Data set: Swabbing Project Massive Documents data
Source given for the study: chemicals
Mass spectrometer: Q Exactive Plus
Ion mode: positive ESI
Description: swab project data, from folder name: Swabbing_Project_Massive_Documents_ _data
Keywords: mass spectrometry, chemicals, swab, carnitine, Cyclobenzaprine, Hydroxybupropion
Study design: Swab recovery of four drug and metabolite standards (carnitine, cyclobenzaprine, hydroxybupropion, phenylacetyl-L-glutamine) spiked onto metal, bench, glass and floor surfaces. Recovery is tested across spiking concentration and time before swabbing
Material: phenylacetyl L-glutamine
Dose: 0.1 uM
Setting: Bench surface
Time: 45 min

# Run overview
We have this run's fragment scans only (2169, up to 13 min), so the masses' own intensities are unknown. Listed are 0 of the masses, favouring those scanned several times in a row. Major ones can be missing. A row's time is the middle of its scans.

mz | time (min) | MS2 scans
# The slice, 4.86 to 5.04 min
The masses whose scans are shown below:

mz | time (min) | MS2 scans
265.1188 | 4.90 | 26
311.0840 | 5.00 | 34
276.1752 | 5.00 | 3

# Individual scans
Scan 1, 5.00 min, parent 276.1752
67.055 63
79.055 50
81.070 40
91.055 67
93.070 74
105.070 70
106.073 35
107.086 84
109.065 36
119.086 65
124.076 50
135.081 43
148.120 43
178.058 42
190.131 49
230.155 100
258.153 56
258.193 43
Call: Ion formula probably C20H22N+. This scan alone may not settle the call.

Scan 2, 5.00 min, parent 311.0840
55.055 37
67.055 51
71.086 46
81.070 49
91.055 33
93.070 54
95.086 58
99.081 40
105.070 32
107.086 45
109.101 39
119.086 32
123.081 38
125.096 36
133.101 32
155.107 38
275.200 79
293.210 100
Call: Ion formula probably C12H15N4O4S+. This scan alone may not settle the call.
Possible structures for C12H14N4O4S [M+H]+ (probability):
Sulfadimethoxine, COc1cc(NS(=O)(=O)c2ccc(N)cc2)nc(OC)n1, p=24%
Sulfadoxine, COc1ncnc(NS(=O)(=O)c2ccc(N)cc2)c1OC, p=5%
none of these, p=71%
Peak assignments:
m/z 155.107 C9H15O2+
m/z 133.101 C10H13+
m/z 125.096 C8H13O+
m/z 123.081 C8H11O+
m/z 119.086 C9H11+
m/z 109.101 C8H13+
m/z 107.086 C8H11+
m/z 105.070 C8H9+
m/z 99.081 C6H11O+
m/z 95.086 C7H11+
m/z 93.070 C7H9+
m/z 91.055 C7H7+
m/z 81.070 C6H9+
m/z 71.086 C5H11+
m/z 67.055 C5H7+
m/z 55.055 C4H7+

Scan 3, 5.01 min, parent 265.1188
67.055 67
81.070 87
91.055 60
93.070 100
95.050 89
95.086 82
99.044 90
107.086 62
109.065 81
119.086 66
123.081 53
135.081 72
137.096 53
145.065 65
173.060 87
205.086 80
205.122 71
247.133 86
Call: [M+H]+ of C13H16N2O4, probably Phenylacetylglutamine, NC(=O)CCC(NC(=O)Cc1ccccc1)C(=O)O. Likely class: Carboxylic acids and derivatives. This scan alone may not settle the call.
Possible structures for C13H16N2O4 [M+H]+ (probability):
Phenylacetylglutamine, NC(=O)CCC(NC(=O)Cc1ccccc1)C(=O)O, p=74%
none of these, p=26%
Peak assignments:
m/z 205.086 C12H13O3+ loss of CH4N2O
m/z 173.060 C11H9O2+ loss of C2H8N2O2
m/z 145.065 C10H9O+
m/z 137.096 C9H13O+
m/z 135.081 C9H11O+
m/z 123.081 C8H11O+
m/z 119.086 C9H11+
m/z 109.065 C7H9O+
m/z 107.086 C8H11+
m/z 99.044 C5H7O2+
m/z 95.086 C7H11+
m/z 95.050 C6H7O+
m/z 93.070 C7H9+ (piece *Cc1ccccc1)
m/z 91.055 C7H7+ benzyl/tropylium
m/z 81.070 C6H9+
m/z 67.055 C5H7+

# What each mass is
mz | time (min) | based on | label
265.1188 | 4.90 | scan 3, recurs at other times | likely Phenylacetylglutamine, C13H16N2O4 [M+H]+ (perhaps background, or a peak's tail)
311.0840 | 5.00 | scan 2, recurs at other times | tentatively C12H15N4O4S+ (perhaps background, or a peak's tail)
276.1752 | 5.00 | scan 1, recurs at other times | tentatively C20H22N+ (perhaps background, or a peak's tail)